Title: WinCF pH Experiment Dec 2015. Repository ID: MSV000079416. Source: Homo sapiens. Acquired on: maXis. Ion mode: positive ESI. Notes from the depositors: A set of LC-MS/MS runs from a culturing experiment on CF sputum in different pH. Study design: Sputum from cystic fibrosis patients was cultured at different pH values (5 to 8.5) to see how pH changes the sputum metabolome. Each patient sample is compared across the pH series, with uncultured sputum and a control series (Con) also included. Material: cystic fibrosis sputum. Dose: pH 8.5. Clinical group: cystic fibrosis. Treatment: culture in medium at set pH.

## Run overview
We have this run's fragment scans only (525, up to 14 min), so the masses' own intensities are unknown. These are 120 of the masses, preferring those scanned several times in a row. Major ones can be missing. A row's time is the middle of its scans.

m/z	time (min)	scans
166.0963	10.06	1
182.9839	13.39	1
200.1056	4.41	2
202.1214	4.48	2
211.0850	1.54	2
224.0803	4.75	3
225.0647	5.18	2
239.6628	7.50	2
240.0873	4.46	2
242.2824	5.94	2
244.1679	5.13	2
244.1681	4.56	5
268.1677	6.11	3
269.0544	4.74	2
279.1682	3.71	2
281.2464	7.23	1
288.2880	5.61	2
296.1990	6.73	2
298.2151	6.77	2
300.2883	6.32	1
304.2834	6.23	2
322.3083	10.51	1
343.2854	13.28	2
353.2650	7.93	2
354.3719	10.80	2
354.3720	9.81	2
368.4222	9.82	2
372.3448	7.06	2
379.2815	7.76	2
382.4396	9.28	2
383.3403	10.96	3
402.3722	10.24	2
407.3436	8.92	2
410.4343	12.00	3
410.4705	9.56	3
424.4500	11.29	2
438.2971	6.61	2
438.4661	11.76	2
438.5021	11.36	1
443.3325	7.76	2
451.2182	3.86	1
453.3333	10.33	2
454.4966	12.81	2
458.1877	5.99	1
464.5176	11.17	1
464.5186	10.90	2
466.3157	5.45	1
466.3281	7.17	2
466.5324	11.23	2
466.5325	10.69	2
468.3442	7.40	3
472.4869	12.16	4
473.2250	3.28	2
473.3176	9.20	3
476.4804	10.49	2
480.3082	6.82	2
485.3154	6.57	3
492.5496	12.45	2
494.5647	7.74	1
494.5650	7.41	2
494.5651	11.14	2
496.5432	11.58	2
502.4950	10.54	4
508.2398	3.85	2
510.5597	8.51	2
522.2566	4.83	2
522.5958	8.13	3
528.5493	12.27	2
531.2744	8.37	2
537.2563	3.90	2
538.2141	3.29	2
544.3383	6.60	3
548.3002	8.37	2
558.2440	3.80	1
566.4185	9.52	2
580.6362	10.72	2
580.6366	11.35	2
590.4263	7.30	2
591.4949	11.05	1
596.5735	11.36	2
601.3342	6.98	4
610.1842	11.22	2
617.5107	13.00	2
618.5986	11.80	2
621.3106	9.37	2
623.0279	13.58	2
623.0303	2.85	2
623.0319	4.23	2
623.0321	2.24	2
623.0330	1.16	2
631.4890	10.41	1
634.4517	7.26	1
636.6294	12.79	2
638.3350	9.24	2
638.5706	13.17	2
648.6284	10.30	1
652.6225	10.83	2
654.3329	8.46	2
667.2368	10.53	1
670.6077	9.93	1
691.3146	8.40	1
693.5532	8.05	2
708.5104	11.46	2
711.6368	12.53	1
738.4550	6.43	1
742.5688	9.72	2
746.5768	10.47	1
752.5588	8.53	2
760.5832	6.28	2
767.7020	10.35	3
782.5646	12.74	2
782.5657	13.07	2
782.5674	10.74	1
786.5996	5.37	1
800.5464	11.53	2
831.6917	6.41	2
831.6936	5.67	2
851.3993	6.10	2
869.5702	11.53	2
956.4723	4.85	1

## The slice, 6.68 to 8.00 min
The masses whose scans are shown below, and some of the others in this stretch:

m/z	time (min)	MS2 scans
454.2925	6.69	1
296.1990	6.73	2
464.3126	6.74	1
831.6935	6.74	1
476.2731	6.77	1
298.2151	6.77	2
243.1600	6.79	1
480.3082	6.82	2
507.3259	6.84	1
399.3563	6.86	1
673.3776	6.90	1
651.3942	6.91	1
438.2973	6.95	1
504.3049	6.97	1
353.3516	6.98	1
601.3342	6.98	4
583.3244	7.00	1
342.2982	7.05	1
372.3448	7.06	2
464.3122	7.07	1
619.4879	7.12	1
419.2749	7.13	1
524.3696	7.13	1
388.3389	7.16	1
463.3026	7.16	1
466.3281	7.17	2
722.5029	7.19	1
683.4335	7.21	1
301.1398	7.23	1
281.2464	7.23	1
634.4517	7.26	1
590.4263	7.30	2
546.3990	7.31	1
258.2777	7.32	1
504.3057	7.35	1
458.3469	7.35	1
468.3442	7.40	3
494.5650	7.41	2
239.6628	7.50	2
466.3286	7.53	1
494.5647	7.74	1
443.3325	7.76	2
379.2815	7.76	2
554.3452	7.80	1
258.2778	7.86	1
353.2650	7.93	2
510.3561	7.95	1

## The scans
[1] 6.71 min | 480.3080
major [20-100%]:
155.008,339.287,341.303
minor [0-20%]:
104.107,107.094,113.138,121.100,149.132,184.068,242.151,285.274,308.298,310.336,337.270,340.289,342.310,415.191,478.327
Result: Ion formula probably C23H47NO7P+. (p = 0.82).
Peak assignments: 104.107: C5H14NO+ | 121.100: C9H13+ | 149.132: C11H17+ | 242.151: C9H25NO4P+ | 339.287: C21H39O3+ | 341.303: C21H41O3+

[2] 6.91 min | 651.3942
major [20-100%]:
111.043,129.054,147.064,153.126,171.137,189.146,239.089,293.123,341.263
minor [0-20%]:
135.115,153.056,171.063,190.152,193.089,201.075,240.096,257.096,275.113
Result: Ion C32H59O13+, likely [M+H]+ of C32H58O13; structure open. (p = 0.96).
Chance of each structure for C32H58O13 [M+H]+: 0.49 Rha-Rha-C10-C10, CCCCCCCC(CC(=O)O)OC(=O)CC(CCCCCCC)OC1OC(C)C(O)C(O)C1OC1OC(C)C(O)C(O)C1O | 0.08 CCCCCCCC(CC(=O)O)OC(=O)CC(CCCCCCC)OC1OC(C)C(O)C(OC2OC(C)C(O)C(O)C2O)C1O | 0.43 other
Peak assignments: 111.043: C6H7O2+ | 129.054: C6H9O3+ | 147.064: C6H11O4+ | 153.126: C10H17O+ | 171.137: C10H19O2+ | 201.075: C9H13O5+ | 257.096: C19H13O+ | 275.113: C12H19O7+ | 293.123: C12H21O8+

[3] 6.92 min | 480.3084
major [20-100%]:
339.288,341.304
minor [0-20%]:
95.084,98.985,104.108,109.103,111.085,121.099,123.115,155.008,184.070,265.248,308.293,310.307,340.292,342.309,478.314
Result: The ion is C23H47NO7P+. (p = 0.95). Class: Glycerophospholipids.
Peak assignments: 95.084: C7H11+ | 104.108: C5H14NO+ | 123.115: C9H15+ | 308.293: C20H38NO+ | 310.307: C20H40NO+ | 339.288: C21H39O3+ | 341.304: C21H41O3+

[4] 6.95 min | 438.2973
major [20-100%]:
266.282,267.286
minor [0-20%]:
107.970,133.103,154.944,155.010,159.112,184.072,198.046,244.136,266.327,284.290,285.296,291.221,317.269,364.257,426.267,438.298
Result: Tentatively the lipid LPE O-16:1 (C21H44NO6P, [M+H]+). (p = 0.59).
Peak assignments: 155.010: C3H8O5P+ | 184.072: C5H15NO4P+ | 266.282: C18H36N+ | 438.298: precursor

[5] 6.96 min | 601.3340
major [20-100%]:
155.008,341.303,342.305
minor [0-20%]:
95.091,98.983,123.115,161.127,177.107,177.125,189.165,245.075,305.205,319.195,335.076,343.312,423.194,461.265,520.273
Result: Tentatively the lipid LPI 18:0 (C27H53O12P, [M+H]+). A better scan would help confirm this. (p = 0.66).
Peak assignments: 98.983: H4O4P+ | 123.115: C9H15+ | 341.303: C21H41O3+ | 423.194: C15H36O11P+

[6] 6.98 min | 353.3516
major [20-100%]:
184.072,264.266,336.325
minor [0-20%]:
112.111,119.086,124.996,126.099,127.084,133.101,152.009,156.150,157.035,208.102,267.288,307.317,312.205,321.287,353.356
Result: Losses from the precursor: NH3 to 336.325. Low-mass fragments fit 133.101 C10H13+, 119.086 C9H11+, 112.111 C7H14N+.

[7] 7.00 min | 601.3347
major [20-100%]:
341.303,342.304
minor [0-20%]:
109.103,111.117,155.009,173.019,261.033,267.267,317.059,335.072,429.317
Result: Likely the lipid LPI 18:0 (C27H53O12P, [M+H]+). (p = 0.75).
Peak assignments: 111.117: C8H15+ | 155.009: C3H8O5P+ | 173.019: C3H10O6P+ | 267.267: C18H35O+ | 335.072: C9H20O11P+ | 341.303: C21H41O3+ | 429.317: C24H45O6+

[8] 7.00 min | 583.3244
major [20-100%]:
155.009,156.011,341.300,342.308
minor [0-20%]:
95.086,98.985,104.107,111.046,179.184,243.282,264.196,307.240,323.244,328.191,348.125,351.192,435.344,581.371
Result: Low-mass fragments fit 104.107 C5H14NO+, 95.086 C7H11+.

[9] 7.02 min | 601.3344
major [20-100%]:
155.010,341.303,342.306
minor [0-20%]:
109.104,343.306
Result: Likely the lipid LPI 18:0 (C27H53O12P, [M+H]+). (p = 0.74).
Peak assignments: 155.010: C3H8O5P+ | 341.303: C21H41O3+

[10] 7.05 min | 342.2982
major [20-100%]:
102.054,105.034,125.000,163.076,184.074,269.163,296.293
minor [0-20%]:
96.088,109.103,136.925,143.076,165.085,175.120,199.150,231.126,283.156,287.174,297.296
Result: Ion formula probably C20H40NO3+. Much of the strong signal is not assigned to this ion.

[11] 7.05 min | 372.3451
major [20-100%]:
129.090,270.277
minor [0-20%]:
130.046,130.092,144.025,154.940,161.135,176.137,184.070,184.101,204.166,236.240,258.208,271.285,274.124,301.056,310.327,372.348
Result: The ion is C22H46NO3+. (p = 0.91).
Peak assignments: 129.090: C7H13O2+ | 270.277: C17H36NO+ | 372.348: precursor

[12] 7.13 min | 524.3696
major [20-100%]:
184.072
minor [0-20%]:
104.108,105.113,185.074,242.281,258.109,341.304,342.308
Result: Level 3: LPC 18:0 | C26H54NO7P | [M+H]+.
Peak assignments: 184.072: C5H15NO4P+ | 258.109: C8H21NO6P+ | 341.304: C21H41O3+

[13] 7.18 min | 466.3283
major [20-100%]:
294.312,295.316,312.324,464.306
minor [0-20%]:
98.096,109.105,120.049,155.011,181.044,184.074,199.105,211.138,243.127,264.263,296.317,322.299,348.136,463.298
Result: Ion formula probably C23H49NO6P+.

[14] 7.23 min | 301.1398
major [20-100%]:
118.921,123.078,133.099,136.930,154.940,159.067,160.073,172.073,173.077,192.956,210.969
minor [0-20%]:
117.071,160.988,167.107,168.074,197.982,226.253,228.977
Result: Ion formula probably C16H22NaO4+. A better scan would help confirm this.

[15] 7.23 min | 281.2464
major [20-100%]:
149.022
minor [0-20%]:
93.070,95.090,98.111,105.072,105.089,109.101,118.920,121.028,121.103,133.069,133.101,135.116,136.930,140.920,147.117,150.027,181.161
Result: Ion formula probably C18H33O2+. Much of the strong signal is not assigned to this ion.

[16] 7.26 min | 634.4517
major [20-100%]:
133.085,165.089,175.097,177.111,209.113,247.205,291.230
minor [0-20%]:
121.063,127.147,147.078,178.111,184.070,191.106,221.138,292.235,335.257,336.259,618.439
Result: [M+NH4]+ of C33H60O10; best candidate, uncertain: Nonoxynol-9, CCCCCCCCCc1ccc(OCCOCCOCCOCCOCCOCCOCCOCCOCCO)cc1. (p = 0.63).
Chance of each structure for C33H60O10 [M+NH4]+: 0.63 Nonoxynol-9, CCCCCCCCCc1ccc(OCCOCCOCCOCCOCCOCCOCCOCCOCCO)cc1 | 0.20 CCCCCCC(C)(C)c1ccc(OCCOCCOCCOCCOCCOCCOCCOCCOCCO)cc1 | 0.06 CCC(C)CCC(CC)c1ccc(OCCOCCOCCOCCOCCOCCOCCOCCOCCO)cc1 | 0.11 other
Peak assignments: 127.147: C9H19+ | 133.085: C6H13O3+ | 175.097: C8H15O4+ | 177.111: C8H17O4+ | 191.106: C12H15O2+ | 221.138: C10H21O5+ | 247.205: C17H27O+ | 291.230: C19H31O2+ | 335.257: C21H35O3+

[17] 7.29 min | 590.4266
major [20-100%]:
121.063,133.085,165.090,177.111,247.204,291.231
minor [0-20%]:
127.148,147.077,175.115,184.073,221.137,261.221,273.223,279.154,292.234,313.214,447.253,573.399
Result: Tentatively CCCCCCCCCc1ccc(OCCOCCOCCOCCOCCOCCOCCOCCO)cc1 or a related isomer (C31H56O9, [M+NH4]+). (p = 0.52).
Chance of each structure for C31H56O9 [M+NH4]+: 0.19 CCCCCCC(C)(C)c1ccc(OCCOCCOCCOCCOCCOCCOCCOCCO)cc1 | 0.19 CCCCCCCCCc1ccc(OCCOCCOCCOCCOCCOCCOCCOCCO)cc1 | 0.62 other
Peak assignments: 121.063: C8H9O+ | 127.148: C9H19+ | 165.090: C10H13O2+ | 247.204: C17H27O+ | 261.221: C18H29O+ | 291.231: C19H31O2+ | 313.214: C21H29O2+ | 573.399: C31H57O9+ (loss of NH3)

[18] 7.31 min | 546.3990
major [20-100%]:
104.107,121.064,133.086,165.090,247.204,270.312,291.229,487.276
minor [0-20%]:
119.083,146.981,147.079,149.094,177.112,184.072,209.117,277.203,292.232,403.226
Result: The ion is C29H56NO8+. (p = 1.00).
Peak assignments: 121.064: C8H9O+ | 147.079: C10H11O+ | 165.090: C10H13O2+ | 209.117: C12H17O3+ | 247.204: C17H27O+ | 277.203: C17H27NO2+• | 291.229: C19H31O2+

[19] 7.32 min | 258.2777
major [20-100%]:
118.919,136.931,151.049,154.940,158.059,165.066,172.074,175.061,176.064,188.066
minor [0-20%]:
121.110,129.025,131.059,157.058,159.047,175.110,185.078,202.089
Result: Ion formula probably C16H36NO+. Much of the strong signal is not assigned to this ion.

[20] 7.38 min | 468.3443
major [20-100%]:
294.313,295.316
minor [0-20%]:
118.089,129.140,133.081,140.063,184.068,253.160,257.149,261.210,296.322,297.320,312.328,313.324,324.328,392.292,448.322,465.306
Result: Ion formula probably C23H51NO6P+. A better scan would help confirm this. (p = 0.79).
Peak assignments: 257.149: C10H26O5P+ | 294.313: C20H40N+ | 392.292: C20H43NO4P+ (loss of C3H8O2)

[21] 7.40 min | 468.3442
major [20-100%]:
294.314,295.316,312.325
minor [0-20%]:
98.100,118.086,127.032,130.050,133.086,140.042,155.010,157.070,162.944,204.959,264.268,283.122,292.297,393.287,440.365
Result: Ion formula probably C23H51NO6P+. A better scan would help confirm this. (p = 0.73).
Peak assignments: 118.086: C5H12NO2+ | 130.050: C5H8NO3+ | 155.010: C3H8O5P+ | 292.297: C20H38N+ | 294.314: C20H40N+ | 312.325: C20H42NO+

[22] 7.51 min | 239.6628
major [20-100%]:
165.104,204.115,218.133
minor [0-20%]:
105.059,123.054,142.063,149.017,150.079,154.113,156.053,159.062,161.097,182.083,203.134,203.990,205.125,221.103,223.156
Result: No confident match or formula.

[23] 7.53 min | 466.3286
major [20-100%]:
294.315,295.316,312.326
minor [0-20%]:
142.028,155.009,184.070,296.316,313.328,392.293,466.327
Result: Ion C23H49NO6P+, likely [M+H]+ of C23H48NO6P; structure open. (p = 0.94). Class: Glycerophospholipids.
Chance of each structure for C23H48NO6P [M+H]+: 0.09 CCCCCCCCC=CCCCCCCCCNCCOP(=O)(O)OCC(O)CO (in silico) | 0.91 other
Peak assignments: 155.009: C3H8O5P+ | 294.315: C20H40N+ | 312.326: C20H42NO+ | 392.293: C20H43NO4P+ (loss of C3H6O2) | 466.327: precursor

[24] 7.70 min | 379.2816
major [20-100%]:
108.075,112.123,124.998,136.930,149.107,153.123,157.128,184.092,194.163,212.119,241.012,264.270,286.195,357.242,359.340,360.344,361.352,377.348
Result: Ion formula probably C23H39O4+. A better scan would help confirm this. Much of the strong signal is not assigned to this ion.

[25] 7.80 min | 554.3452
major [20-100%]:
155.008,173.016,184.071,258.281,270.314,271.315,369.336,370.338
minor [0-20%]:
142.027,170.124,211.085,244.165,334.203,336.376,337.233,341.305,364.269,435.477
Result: Ion formula probably C26H53NO9P+. A better scan would help confirm this.

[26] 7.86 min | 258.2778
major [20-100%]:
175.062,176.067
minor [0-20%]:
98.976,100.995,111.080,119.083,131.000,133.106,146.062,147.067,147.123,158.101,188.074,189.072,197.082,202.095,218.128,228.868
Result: Ion formula probably C16H36NO+. Much of the strong signal is not assigned to this ion.

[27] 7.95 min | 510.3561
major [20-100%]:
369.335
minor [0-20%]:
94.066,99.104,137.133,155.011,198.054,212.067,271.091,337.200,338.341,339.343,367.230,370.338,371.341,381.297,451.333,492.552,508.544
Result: Ion formula probably C25H53NO7P+. A better scan would help confirm this. (p = 0.75).
Peak assignments: 155.011: C3H8O5P+ | 212.067: C6H15NO5P+ | 271.091: C9H20O7P+ | 338.341: C22H44NO+ | 369.335: C23H45O3+ | 381.297: C23H41O4+

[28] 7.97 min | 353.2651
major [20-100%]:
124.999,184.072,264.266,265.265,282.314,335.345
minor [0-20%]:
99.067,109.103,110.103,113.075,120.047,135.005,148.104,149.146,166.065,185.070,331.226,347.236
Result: Unassigned.

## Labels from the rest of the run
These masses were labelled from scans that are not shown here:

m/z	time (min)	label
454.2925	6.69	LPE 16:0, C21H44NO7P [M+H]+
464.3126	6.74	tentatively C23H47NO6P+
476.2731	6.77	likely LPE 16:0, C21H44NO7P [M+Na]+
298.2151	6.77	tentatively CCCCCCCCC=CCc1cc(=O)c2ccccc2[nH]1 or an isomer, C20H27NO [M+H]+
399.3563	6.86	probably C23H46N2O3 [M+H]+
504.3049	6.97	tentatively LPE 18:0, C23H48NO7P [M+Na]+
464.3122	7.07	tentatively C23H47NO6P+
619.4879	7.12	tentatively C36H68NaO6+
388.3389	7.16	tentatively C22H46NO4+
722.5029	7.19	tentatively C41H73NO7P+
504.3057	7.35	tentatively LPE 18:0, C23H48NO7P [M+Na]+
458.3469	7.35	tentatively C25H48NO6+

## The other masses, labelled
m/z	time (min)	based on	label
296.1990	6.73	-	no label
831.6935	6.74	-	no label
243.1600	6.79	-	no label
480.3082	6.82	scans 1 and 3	tentatively C23H47NO7P+
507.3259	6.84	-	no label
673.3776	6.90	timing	probably [M+Na]+ of the molecule that gives 651.3942 (C32H58O13)
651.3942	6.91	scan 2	probably C32H58O13 [M+H]+
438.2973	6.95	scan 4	tentatively LPE O-16:1, C21H44NO6P [M+H]+
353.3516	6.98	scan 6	no label
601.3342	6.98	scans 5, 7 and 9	likely LPI 18:0, C27H53O12P [M+H]+
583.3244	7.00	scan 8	no label
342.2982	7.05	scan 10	tentatively C20H40NO3+ (the spectrum may be mixed)
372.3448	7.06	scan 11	C22H46NO3+
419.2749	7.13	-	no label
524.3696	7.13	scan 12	LPC 18:0, C26H54NO7P [M+H]+
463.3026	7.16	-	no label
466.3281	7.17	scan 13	tentatively C23H49NO6P+
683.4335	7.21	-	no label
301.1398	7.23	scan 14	tentatively C16H22NaO4+
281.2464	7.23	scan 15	tentatively C18H33O2+ (the spectrum may be mixed)
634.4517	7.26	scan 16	tentatively Nonoxynol-9, C33H60O10 [M+NH4]+, usually a lab contaminant
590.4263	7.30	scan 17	tentatively CCCCCCCCCc1ccc(OCCOCCOCCOCCOCCOCCOCCOCCO)cc1 or an isomer, C31H56O9 [M+NH4]+, usually a lab contaminant
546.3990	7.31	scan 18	C29H56NO8+
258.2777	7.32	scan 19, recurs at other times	tentatively C16H36NO+ (the spectrum may be mixed) (perhaps background, or a peak's tail)
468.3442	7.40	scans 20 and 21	tentatively C23H51NO6P+
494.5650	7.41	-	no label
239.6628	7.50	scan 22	no label
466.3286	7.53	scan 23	probably C23H48NO6P [M+H]+
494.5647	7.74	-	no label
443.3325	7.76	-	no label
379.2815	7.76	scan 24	tentatively C23H39O4+ (the spectrum may be mixed)
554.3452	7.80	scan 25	tentatively C26H53NO9P+
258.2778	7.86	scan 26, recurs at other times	tentatively C16H36NO+ (the spectrum may be mixed) (perhaps background, or a peak's tail)
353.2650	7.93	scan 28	no label
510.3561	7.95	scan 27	tentatively C25H53NO7P+

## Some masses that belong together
- At 6.91 min, 2 masses probably come from one molecule, C32H58O13: 651.3942 [M+H]+ and 673.3776 [M+Na]+.